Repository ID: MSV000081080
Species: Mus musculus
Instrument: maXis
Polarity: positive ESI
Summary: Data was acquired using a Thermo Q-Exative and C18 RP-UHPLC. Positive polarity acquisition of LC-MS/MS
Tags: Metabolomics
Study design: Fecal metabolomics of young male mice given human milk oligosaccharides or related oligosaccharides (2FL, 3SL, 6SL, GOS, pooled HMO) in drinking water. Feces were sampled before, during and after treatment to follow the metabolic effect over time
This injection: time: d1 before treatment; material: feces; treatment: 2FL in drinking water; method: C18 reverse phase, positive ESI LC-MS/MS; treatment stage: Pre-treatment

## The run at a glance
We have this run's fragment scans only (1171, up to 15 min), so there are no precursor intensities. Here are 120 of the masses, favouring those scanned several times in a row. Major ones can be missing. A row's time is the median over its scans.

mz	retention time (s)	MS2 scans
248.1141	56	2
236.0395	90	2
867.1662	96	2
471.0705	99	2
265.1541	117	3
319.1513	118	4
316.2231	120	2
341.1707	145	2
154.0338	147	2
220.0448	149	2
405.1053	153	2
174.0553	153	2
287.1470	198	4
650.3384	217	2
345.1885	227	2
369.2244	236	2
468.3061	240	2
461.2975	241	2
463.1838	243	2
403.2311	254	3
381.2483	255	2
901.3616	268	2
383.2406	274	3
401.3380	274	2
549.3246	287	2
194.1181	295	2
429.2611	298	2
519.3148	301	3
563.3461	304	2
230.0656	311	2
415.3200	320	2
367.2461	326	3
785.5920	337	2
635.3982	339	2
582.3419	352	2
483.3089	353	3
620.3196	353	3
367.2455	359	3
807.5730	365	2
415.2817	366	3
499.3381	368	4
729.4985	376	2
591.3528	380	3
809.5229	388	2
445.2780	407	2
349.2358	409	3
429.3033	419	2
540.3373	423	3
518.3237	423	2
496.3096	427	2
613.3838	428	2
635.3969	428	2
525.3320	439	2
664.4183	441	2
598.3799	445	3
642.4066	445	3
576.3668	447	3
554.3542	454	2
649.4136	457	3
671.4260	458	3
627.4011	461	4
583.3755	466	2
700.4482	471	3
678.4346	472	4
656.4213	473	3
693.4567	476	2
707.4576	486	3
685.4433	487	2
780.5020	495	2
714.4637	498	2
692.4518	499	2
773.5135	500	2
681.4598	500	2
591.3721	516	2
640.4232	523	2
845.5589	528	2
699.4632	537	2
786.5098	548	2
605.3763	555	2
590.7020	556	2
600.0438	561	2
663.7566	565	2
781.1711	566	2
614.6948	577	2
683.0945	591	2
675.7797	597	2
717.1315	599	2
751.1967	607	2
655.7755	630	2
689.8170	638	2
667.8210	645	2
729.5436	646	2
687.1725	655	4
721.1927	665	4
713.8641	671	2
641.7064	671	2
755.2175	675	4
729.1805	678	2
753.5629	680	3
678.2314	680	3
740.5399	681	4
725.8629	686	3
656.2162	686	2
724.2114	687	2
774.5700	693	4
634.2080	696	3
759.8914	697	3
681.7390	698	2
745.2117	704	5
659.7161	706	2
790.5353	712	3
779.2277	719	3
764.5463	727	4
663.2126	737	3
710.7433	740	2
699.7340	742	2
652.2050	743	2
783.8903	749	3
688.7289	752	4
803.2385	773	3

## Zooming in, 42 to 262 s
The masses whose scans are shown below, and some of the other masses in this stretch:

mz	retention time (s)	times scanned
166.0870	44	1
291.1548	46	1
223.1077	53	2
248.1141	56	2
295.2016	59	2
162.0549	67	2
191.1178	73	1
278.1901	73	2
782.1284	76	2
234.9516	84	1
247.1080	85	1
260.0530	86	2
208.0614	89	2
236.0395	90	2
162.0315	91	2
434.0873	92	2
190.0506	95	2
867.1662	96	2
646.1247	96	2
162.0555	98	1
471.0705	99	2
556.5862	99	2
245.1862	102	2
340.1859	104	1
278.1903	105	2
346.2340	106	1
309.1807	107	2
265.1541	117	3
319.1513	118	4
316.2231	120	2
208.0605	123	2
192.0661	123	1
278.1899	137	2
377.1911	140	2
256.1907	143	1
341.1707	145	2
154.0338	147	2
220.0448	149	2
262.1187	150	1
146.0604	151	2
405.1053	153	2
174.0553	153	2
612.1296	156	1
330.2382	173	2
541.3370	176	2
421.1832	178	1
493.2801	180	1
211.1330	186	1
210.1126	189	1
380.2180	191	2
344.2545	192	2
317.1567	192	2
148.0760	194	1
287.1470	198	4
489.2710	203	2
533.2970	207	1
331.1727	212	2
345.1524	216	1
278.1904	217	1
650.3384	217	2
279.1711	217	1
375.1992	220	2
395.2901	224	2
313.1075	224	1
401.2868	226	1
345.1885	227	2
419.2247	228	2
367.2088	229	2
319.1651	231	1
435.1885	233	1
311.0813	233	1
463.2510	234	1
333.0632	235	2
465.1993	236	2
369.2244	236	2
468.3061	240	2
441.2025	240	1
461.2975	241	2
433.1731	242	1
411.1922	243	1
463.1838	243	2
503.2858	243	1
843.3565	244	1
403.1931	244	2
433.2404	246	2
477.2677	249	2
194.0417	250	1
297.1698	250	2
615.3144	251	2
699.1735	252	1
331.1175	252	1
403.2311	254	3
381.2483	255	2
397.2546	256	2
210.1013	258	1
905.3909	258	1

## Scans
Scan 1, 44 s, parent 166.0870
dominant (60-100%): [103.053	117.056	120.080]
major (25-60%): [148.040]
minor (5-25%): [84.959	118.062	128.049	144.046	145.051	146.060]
C9H12NO2+; most likely C9H11NO2 as [M+H]+. No structure assigned.

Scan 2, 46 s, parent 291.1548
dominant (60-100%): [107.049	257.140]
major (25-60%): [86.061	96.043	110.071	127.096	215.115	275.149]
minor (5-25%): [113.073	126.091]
By mass alone: 86.061 C4H8NO+.

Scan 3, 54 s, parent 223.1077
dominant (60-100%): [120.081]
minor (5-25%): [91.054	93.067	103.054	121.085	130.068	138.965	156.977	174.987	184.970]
C11H15N2O3+; most likely C11H14N2O3 as [M+H]+. No structure assigned. (p = 0.91). Likely class: Carboxylic acids and derivatives.
Annotated peaks: 120.081 C8H10N+; 103.054 C8H7+; 93.067 C2H9N2O2+; 91.054 C7H7+
Ranked candidates for C11H14N2O3 [M+H]+: 2-(methylcarbamoylamino)-3-phenylpropanoic acid, CNC(=O)NC(Cc1ccccc1)C(=O)O (6%); Glycyl-phenylalanine, NCC(=O)NC(Cc1ccccc1)C(=O)O (4%); not listed (90%)

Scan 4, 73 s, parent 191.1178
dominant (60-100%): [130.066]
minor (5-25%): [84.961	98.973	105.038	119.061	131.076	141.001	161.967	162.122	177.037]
C11H15N2O+; most likely C11H14N2O as [M+H]+. No structure assigned. Much of the strong signal is not assigned to this ion.

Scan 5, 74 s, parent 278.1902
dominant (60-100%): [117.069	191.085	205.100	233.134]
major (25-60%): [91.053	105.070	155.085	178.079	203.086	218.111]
Ion formula C20H24N+; adduct and structure open. (p = 1.00). Likely class: Dibenzocycloheptenes.
Annotated peaks: 233.134 C18H17+ loss of C2H7N; 205.100 C16H13+ loss of C4H11N; 191.085 C15H11+ loss of C5H13N; 155.085 C12H11+; 117.069 C9H9+; 105.070 C8H9+; 91.053 C7H7+

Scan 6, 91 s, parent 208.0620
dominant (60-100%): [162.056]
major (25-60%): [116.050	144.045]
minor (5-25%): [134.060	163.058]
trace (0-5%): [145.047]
C10H10NO4+; most likely C10H9NO4 as [M+H]+. No structure assigned. (p = 1.00). Likely class: Indoles and derivatives.
Annotated peaks: 162.056 C9H8NO2+ loss of CH2O2; 144.045 C9H6NO+ loss of CH2O2 + H2O; 134.060 C8H8NO+ loss of C2H2O3; 116.050 C8H6N+ loss of C2H4O4
Ranked candidates for C10H9NO4 [M+H]+: 2-(7-hydroxy-2-oxo-1,3-dihydroindol-3-yl)acetic acid, O=C(O)CC1C(=O)Nc2c(O)cccc21 (14%); 2-(6-hydroxy-2-oxo-1,3-dihydroindol-3-yl)acetic acid, O=C(O)CC1C(=O)Nc2cc(O)ccc21 (5%); 2-(5-hydroxy-2-oxo-1,3-dihydroindol-3-yl)acetic acid, O=C(O)CC1C(=O)Nc2ccc(O)cc21 (in silico) (3%); not listed (78%)

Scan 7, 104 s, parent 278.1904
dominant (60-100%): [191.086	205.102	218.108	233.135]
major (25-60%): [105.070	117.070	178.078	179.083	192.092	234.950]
Ion formula C20H24N+; adduct and structure open. (p = 1.00). Likely class: Dibenzocycloheptenes.
Annotated peaks: 233.135 C18H17+ loss of C2H7N; 205.102 C16H13+ loss of C4H11N; 191.086 C15H11+ loss of C5H13N; 117.070 C9H9+; 105.070 C8H9+

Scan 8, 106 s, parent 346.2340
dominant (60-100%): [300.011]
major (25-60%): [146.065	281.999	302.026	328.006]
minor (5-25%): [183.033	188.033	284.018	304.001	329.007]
Unknown.

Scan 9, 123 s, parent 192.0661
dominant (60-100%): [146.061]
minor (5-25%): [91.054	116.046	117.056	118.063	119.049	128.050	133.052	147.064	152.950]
C10H10NO3+; most likely C10H9NO3 as [M+H]+. No structure assigned. (p = 0.90).
Annotated peaks: 146.061 C9H8NO+ loss of CH2O2; 128.050 C9H6N+ loss of CH2O2 + H2O; 119.049 C8H7O+ loss of C2H3NO2; 91.054 C7H7+
Ranked candidates for C10H9NO3 [M+H]+: 5-hydroxyindole-3-acetic acid, O=C(O)Cc1c[nH]c2ccc(O)cc12 (11%); not listed (89%)

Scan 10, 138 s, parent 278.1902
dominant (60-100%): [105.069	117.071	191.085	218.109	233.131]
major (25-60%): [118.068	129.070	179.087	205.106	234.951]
Ion formula C20H24N+; adduct and structure open. (p = 1.00). Likely class: Dibenzocycloheptenes.
Annotated peaks: 233.131 C18H17+ loss of C2H7N; 191.085 C15H11+ loss of C5H13N; 179.087 C14H11+ loss of C6H13N; 129.070 C10H9+; 117.071 C9H9+; 105.069 C8H9+

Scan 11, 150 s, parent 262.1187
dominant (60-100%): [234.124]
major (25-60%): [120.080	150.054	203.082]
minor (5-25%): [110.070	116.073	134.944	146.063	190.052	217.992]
C13H16N3O3+; most likely C13H15N3O3 as [M+H]+. No structure assigned. (p = 0.78).
Annotated peaks: 234.124 C12H16N3O2+ loss of CO; 203.082 C11H11N2O2+ loss of C2H5NO; 150.054 C8H8NO2+; 120.080 C8H10N+
Ranked candidates for C13H15N3O3 [M+H]+: Imazapyr, CC(C)C1(C)NC(c2ncccc2C(=O)O)=NC1=O (28%); not listed (72%)

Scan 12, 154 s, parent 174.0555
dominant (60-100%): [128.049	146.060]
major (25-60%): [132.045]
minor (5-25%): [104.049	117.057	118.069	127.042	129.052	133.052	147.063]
Ion formula C10H8NO2+; adduct and structure open. (p = 1.00). Likely class: Indoles and derivatives.
Annotated peaks: 146.060 C9H8NO+ loss of CO; 132.045 C8H6NO+ loss of C2H2O; 128.049 C9H6N+ loss of CH2O2; 104.049 C7H6N+ loss of C3H2O2

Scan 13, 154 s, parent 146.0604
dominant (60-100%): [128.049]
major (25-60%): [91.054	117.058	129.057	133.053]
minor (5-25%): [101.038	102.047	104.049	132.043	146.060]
Ion formula C9H8NO+; adduct and structure open. May be an in-source fragment. (p = 1.00).
Annotated peaks: 146.060 C9H8NO+ precursor; 132.043 C8H6NO+ loss of CH2; 128.049 C9H6N+ loss of H2O; 104.049 C7H6N+ loss of C2H2O; 101.038 C8H5+ loss of CH3NO; 91.054 C7H7+ loss of C2HNO

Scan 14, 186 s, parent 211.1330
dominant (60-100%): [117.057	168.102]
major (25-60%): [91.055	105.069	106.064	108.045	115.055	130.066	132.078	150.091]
Tentative composition C12H19O3+. Much of the strong signal is not assigned to this ion.

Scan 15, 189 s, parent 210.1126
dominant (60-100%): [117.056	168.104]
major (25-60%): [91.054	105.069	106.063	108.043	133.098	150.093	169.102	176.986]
Ion formula C11H16NO3+; adduct and structure open. Much of the strong signal is not assigned to this ion.

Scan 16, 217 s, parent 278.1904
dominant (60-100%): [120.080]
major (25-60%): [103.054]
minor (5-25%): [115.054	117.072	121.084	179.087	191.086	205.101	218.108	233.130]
Ion formula C20H24N+; adduct and structure open. (p = 1.00). Likely class: Dibenzocycloheptenes.
Annotated peaks: 205.101 C16H13+ loss of C4H11N; 191.086 C15H11+ loss of C5H13N; 179.087 C14H11+ loss of C6H13N; 120.080 C8H10N+; 115.054 C9H7+; 103.054 C8H7+

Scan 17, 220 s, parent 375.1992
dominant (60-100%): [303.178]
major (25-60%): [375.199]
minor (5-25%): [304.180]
C16H32NaO8+; most likely C16H32O8 as [M+Na]+. No structure assigned. (p = 0.91). Likely class: Carboxylic acids and derivatives.
Ranked candidates for C16H32O8 [M+Na]+: CCCOCCOCCOCCOCCOCCOCCC(=O)O (10%); CC(C)OCCOCCOCCOCCOCCOCCC(=O)O (8%); not listed (82%)

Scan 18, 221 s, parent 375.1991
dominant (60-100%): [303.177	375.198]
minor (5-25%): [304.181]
C16H32NaO8+; most likely C16H32O8 as [M+Na]+. No structure assigned. (p = 0.92). Likely class: Carboxylic acids and derivatives.
Annotated peaks: 375.198 C16H32NaO8+ precursor; 303.177 C13H28NaO6+ loss of C3H4O2
Ranked candidates for C16H32O8 [M+Na]+: CCCOCCOCCOCCOCCOCCOCCC(=O)O (9%); CC(C)OCCOCCOCCOCCOCCOCCC(=O)O (4%); not listed (87%)

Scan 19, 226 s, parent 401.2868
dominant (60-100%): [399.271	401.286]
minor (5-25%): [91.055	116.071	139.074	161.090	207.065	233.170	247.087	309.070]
By mass alone: 116.071 C5H10NO2+, 91.055 C7H7+. Possible markers: 91.055 (benzyl or tropylium).

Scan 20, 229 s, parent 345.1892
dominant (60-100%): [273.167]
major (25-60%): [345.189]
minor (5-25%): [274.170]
C15H30NaO7+; most likely C15H30O7 as [M+Na]+. No structure assigned. (p = 0.98).
Ranked candidates for C15H30O7 [M+Na]+: CC(O)COC(C)COC(C)COC(C)COCCC(=O)O (22%); CC(O)COC(C)COC(C)COC(C)COC(C)C(=O)O (in silico) (12%); CCCCOCCOCCOCCOCCOCCC(=O)O (7%); not listed (59%)

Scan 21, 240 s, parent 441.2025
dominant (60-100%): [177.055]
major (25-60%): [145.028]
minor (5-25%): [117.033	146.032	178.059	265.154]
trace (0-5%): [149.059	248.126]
Level 3: C24H28N2O6 | [M+H]+ | Diferuloyl putrescine or isomer | c1(OC)cc(C=CC(=O)NCCCCNC(=O)C=Cc2ccc(O)c(OC)c2)ccc1O. Belongs to Benzenoids > Phenols.
Annotated peaks: 265.154 C14H21N2O3+; 248.126 C14H18NO3+; 177.055 C10H9O3+; 149.059 C9H9O2+; 145.028 C9H5O2+; 117.033 C8H5O+

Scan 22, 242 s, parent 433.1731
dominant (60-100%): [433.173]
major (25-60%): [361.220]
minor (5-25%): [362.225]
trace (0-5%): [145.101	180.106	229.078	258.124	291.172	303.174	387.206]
Tentative composition C23H26N2NaO5+. This scan alone may not settle the call.

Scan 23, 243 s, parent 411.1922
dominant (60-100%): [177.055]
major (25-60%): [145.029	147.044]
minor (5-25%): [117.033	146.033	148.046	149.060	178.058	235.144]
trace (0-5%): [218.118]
Likely COc1cc(C=CC(=O)NCCCCNC(=O)C=Cc2ccc(O)cc2)ccc1O (C23H26N2O5, [M+H]+). (p = 0.71). Likely class: Cinnamic acids and derivatives.
Annotated peaks: 235.144 C13H19N2O2+ from *NCCCCNC(=O)C=Cc1ccc(O)cc1; 218.118 C13H16NO2+ from *CCCCNC(=O)C=Cc1ccc(O)cc1; 177.055 C10H9O3+ feruloyl acylium; 149.060 C9H9O2+; 147.044 C9H7O2+ coumaroyl acylium; 145.029 C9H5O2+; 117.033 C8H5O+
Ranked candidates for C23H26N2O5 [M+H]+: COc1cc(C=CC(=O)NCCCCNC(=O)C=Cc2ccc(O)cc2)ccc1O (71%); Coumaroyl feruloylputrescine, COc1cc(C=CC(=O)N(CCCCN)C(=O)C=Cc2ccc(O)cc2)ccc1O (4%); not listed (25%)

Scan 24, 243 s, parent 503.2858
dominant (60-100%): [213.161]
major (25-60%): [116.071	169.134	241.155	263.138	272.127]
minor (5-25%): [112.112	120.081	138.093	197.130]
C26H39N4O6+; most likely C26H38N4O6 as [M+H]+. No structure assigned. This scan alone may not settle the call. (p = 0.88).
Annotated peaks: 272.127 C16H18NO3+; 263.138 C14H19N2O3+; 241.155 C12H21N2O3+; 213.161 C11H21N2O2+; 197.130 C10H17N2O2+; 169.134 C9H17N2O+; 120.081 C8H10N+; 116.071 C5H10NO2+; 112.112 C7H14N+

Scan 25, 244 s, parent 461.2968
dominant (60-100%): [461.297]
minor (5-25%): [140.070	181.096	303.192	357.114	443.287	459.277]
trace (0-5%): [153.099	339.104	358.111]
Neutral losses: H2O to 443.287.

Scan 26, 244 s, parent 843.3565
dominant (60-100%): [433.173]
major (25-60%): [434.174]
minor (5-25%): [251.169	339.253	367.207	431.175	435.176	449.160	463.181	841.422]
Elutes with scan 23, and together they fit one molecule, C23H26N2O5, as [M+H]+ there and [2M+Na]+ here. [2M+Na]+ of C23H26N2O5; best candidate, uncertain: COc1cc(C=CC(=O)NCCCCNC(=O)C=Cc2ccc(O)cc2)ccc1O. (p = 0.68). Likely class: Cinnamic acids and derivatives. Another ion of the same compound would help confirm this.
Annotated peaks: 251.169 C9H23N4O4+

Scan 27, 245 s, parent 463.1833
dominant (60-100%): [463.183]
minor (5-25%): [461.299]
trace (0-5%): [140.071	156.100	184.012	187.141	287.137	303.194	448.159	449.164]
Elutes with scan 21, and together they fit one molecule, C24H28N2O6, as [M+H]+ there and [M+Na]+ here. So this ion is probably C24H28N2NaO6+.
Annotated peaks: 463.183 C24H28N2NaO6+ precursor; 156.100 C6H15NNaO2+; 140.071 C7H10NO2+

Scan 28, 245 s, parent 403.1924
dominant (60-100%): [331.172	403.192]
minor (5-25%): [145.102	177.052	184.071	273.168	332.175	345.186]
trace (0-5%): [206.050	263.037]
C17H32NaO9+; most likely C17H32O9 as [M+Na]+. No structure assigned. This scan alone may not settle the call. (p = 0.76).
Annotated peaks: 403.192 C17H32NaO9+ precursor; 345.186 C15H30NaO7+ loss of C2H2O2; 331.172 C14H28NaO7+ loss of C3H4O2; 263.037 C7H12NaO9+; 145.102 C11H13+
Ranked candidates for C17H32O9 [M+Na]+: C=CCOCCOCCOCCOCCOCCOCCOCC(=O)O (15%); C=COCCOCCOCCOCCOCCOCCOCCC(=O)O (9%); C=CC(=O)OCCOCCOCCOCCOCCOCCOCCO (3%); not listed (73%)

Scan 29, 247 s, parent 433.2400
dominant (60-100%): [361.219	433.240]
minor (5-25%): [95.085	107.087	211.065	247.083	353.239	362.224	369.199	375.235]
Tentative composition C19H38NaO9+. This scan alone may not settle the call. (p = 0.84).
Annotated peaks: 433.240 C19H38NaO9+ precursor; 361.219 C16H34NaO7+ loss of C3H4O2; 107.087 C8H11+; 95.085 C7H11+
Ranked candidates for C19H38O9 [M+Na]+: CCCCOCCOCCOCCOCCOCCOCCOCCC(=O)O (16%); not listed (84%)

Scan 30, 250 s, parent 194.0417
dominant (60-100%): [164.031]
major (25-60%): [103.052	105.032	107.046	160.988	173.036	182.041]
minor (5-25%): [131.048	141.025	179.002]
Neutral losses: CH2O to 164.031.

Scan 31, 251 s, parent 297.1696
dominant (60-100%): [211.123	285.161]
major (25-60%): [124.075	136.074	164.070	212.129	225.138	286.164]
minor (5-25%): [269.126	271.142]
No annotation.

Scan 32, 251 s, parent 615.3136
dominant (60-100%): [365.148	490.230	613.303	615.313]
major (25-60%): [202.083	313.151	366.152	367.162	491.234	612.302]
C33H44N4NaO6+; most likely C33H44N4O6 as [M+Na]+. No structure assigned. (p = 0.93). Likely class: Tetrapyrroles and derivatives.
Ranked candidates for C33H44N4O6 [M+Na]+: Urobilinogen, CCC1=C(C)C(Cc2[nH]c(Cc3[nH]c(CC4NC(=O)C(C)=C4CC)c(C)c3CCC(=O)O)c(CCC(=O)O)c2C)NC1=O (50%); CCC1=C(C)C(Cc2[nH]c(Cc3[nH]c(CC4NC(=O)C(CC)=C4C)c(C)c3CCC(=O)O)c(CCC(=O)O)c2C)NC1=O (7%); not listed (43%)

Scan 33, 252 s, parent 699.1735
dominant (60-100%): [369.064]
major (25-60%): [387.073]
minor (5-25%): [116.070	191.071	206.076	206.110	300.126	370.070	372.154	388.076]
By mass alone: 116.070 C5H10NO2+.

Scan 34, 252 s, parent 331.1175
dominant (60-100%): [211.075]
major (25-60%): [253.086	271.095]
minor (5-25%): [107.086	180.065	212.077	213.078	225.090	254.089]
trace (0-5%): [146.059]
Tentative composition C18H19O6+. (p = 0.70).
Annotated peaks: 271.095 C16H15O4+ loss of C2H4O2; 253.086 C16H13O3+ loss of C2H6O3; 225.090 C15H13O2+; 211.075 C14H11O2+; 107.086 C8H11+

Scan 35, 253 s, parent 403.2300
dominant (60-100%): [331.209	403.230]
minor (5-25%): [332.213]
C18H36NaO8+; most likely C18H36O8 as [M+Na]+. No structure assigned. (p = 0.85)

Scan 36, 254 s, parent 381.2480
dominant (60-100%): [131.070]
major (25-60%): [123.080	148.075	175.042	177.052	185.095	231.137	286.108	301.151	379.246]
Elutes with scan 35, and together they fit one molecule, C18H36O8, as [M+Na]+ there and [M+H]+ here. The ion is then C18H37O8+.

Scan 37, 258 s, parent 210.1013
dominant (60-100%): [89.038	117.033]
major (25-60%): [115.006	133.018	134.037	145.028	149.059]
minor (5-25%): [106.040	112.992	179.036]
By mass alone: 89.038 C7H5+.

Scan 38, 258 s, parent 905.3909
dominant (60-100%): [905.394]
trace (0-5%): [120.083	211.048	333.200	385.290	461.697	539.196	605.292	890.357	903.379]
Tentative composition C49H54N8NaO8+. This scan alone may not settle the call. (p = 0.82)

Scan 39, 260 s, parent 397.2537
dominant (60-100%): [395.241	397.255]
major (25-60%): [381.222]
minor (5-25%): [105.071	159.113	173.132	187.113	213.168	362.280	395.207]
By mass alone: 105.071 C8H9+.

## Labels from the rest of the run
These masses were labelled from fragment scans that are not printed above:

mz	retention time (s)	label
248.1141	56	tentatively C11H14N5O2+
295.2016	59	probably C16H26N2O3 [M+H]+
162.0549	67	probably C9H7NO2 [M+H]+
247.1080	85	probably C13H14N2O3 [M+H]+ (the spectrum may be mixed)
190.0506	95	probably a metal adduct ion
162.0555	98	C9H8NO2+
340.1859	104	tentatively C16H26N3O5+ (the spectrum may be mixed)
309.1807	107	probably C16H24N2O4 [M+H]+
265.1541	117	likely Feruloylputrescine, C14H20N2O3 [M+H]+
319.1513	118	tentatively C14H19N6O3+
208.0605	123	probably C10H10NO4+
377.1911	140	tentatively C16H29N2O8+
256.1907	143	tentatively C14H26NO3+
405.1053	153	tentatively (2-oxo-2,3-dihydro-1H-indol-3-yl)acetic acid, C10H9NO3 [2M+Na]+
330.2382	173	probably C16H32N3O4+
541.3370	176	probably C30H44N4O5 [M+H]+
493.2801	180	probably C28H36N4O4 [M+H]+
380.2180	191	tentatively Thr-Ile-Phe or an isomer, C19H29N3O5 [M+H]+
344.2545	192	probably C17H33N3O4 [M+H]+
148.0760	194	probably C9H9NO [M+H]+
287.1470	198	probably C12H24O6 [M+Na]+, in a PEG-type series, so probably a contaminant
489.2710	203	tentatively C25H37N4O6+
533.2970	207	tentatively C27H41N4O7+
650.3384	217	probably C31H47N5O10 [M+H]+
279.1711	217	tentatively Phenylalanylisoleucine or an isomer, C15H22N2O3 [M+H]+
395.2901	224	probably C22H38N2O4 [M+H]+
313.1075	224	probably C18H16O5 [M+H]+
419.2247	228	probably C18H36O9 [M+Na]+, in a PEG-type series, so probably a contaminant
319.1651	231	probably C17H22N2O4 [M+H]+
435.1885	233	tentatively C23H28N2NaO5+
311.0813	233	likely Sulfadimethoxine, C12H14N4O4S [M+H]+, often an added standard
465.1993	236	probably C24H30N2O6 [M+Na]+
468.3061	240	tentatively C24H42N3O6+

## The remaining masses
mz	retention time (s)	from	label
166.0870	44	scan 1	probably C9H11NO2 [M+H]+
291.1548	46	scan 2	unlabelled
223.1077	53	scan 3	probably C11H14N2O3 [M+H]+
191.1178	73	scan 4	probably C11H14N2O [M+H]+ (the spectrum may be mixed)
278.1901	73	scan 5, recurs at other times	C20H24N+ (perhaps background, or a peak's tail)
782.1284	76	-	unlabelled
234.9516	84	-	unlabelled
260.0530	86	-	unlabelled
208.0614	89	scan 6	probably C10H9NO4 [M+H]+
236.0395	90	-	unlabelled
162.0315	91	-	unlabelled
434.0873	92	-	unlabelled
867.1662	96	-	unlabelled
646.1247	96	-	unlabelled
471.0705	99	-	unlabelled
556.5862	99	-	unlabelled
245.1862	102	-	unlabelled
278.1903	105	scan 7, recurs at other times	C20H24N+ (perhaps background, or a peak's tail)
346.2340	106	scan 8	unlabelled
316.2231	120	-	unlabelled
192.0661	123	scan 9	probably C10H9NO3 [M+H]+
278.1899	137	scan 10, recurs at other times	C20H24N+ (perhaps background, or a peak's tail)
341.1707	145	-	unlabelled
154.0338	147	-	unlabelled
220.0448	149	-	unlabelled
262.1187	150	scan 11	probably C13H15N3O3 [M+H]+
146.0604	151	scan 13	C9H8NO+
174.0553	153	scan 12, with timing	probably [M+H-H2O]+ of the molecule that gives 405.1053 (tentatively (2-oxo-2,3-dihydro-1H-indol-3-yl)acetic acid)
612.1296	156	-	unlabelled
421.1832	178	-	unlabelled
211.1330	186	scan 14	tentatively C12H19O3+ (the spectrum may be mixed)
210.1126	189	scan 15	probably C11H16NO3+ (the spectrum may be mixed)
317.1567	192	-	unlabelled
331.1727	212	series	likely an ethoxylated polymer, one of a series 44.026 Da apart in neutral mass
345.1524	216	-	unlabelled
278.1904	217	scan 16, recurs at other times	C20H24N+ (perhaps background, or a peak's tail)
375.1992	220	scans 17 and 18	probably C16H32O8 [M+Na]+, in a PEG-type series, so probably a contaminant
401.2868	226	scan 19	unlabelled
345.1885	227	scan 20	probably C15H30O7 [M+Na]+, in a PEG-type series, so probably a contaminant
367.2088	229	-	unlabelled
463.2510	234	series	likely an ethoxylated polymer, one of a series 44.026 Da apart in neutral mass
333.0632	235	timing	probably [M+Na]+ of the molecule that gives 311.0813 (likely Sulfadimethoxine), often an added standard
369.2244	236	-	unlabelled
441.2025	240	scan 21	tentatively Diferuloyl putrescine or an isomer, C24H28N2O6 [M+H]+
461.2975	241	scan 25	unlabelled
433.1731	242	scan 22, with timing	probably [M+Na]+ of the molecule that gives 411.1922 (C23H26N2O5)
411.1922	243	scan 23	likely COc1cc(C=CC(=O)NCCCCNC(=O)C=Cc2ccc(O)cc2)ccc1O, C23H26N2O5 [M+H]+
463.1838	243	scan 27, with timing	probably [M+Na]+ of the molecule that gives 441.2025 (tentatively Diferuloyl putrescine or an isomer)
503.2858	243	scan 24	probably C26H38N4O6 [M+H]+
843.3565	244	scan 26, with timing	probably [2M+Na]+ of the molecule that gives 411.1922 (C23H26N2O5)
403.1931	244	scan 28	probably C17H32O9 [M+Na]+
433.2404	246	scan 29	tentatively C19H38NaO9+, in a PEG-type series, so probably a contaminant
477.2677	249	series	likely an ethoxylated polymer, one of a series 44.026 Da apart in neutral mass
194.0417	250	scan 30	unlabelled
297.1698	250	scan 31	unlabelled
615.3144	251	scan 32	probably C33H44N4O6 [M+Na]+
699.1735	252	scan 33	unlabelled
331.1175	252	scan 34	tentatively C18H19O6+
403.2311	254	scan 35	probably C18H36O8 [M+Na]+, in a PEG-type series, so probably a contaminant
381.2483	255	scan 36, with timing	probably [M+H]+ of the molecule that gives 403.2311 (C18H36O8), in a PEG-type series, so probably a contaminant
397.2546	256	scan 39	unlabelled
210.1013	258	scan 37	unlabelled
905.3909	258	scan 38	tentatively C49H54N8NaO8+

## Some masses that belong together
- At 153 s, 2 masses probably come from one molecule, tentatively (2-oxo-2,3-dihydro-1H-indol-3-yl)acetic acid (C10H9NO3): 405.1053 [2M+Na]+ and 174.0553 [M+H-H2O]+.
- At 233 s, 2 masses probably come from one molecule, likely Sulfadimethoxine (C12H14N4O4S), often an added standard: 311.0813 [M+H]+ and 333.0632 [M+Na]+.
- At 240 s, 2 masses probably come from one molecule, tentatively Diferuloyl putrescine or an isomer (C24H28N2O6): 441.2025 [M+H]+ and 463.1838 [M+Na]+.
- At 243 s, 3 masses probably come from one molecule, likely COc1cc(C=CC(=O)NCCCCNC(=O)C=Cc2ccc(O)cc2)ccc1O (C23H26N2O5): 411.1922 [M+H]+, 433.1731 [M+Na]+ and 843.3565 [2M+Na]+.
- At 254 s, 2 masses probably come from one molecule, C18H36O8, in a PEG-type series, so probably a contaminant: 403.2311 [M+Na]+ and 381.2483 [M+H]+.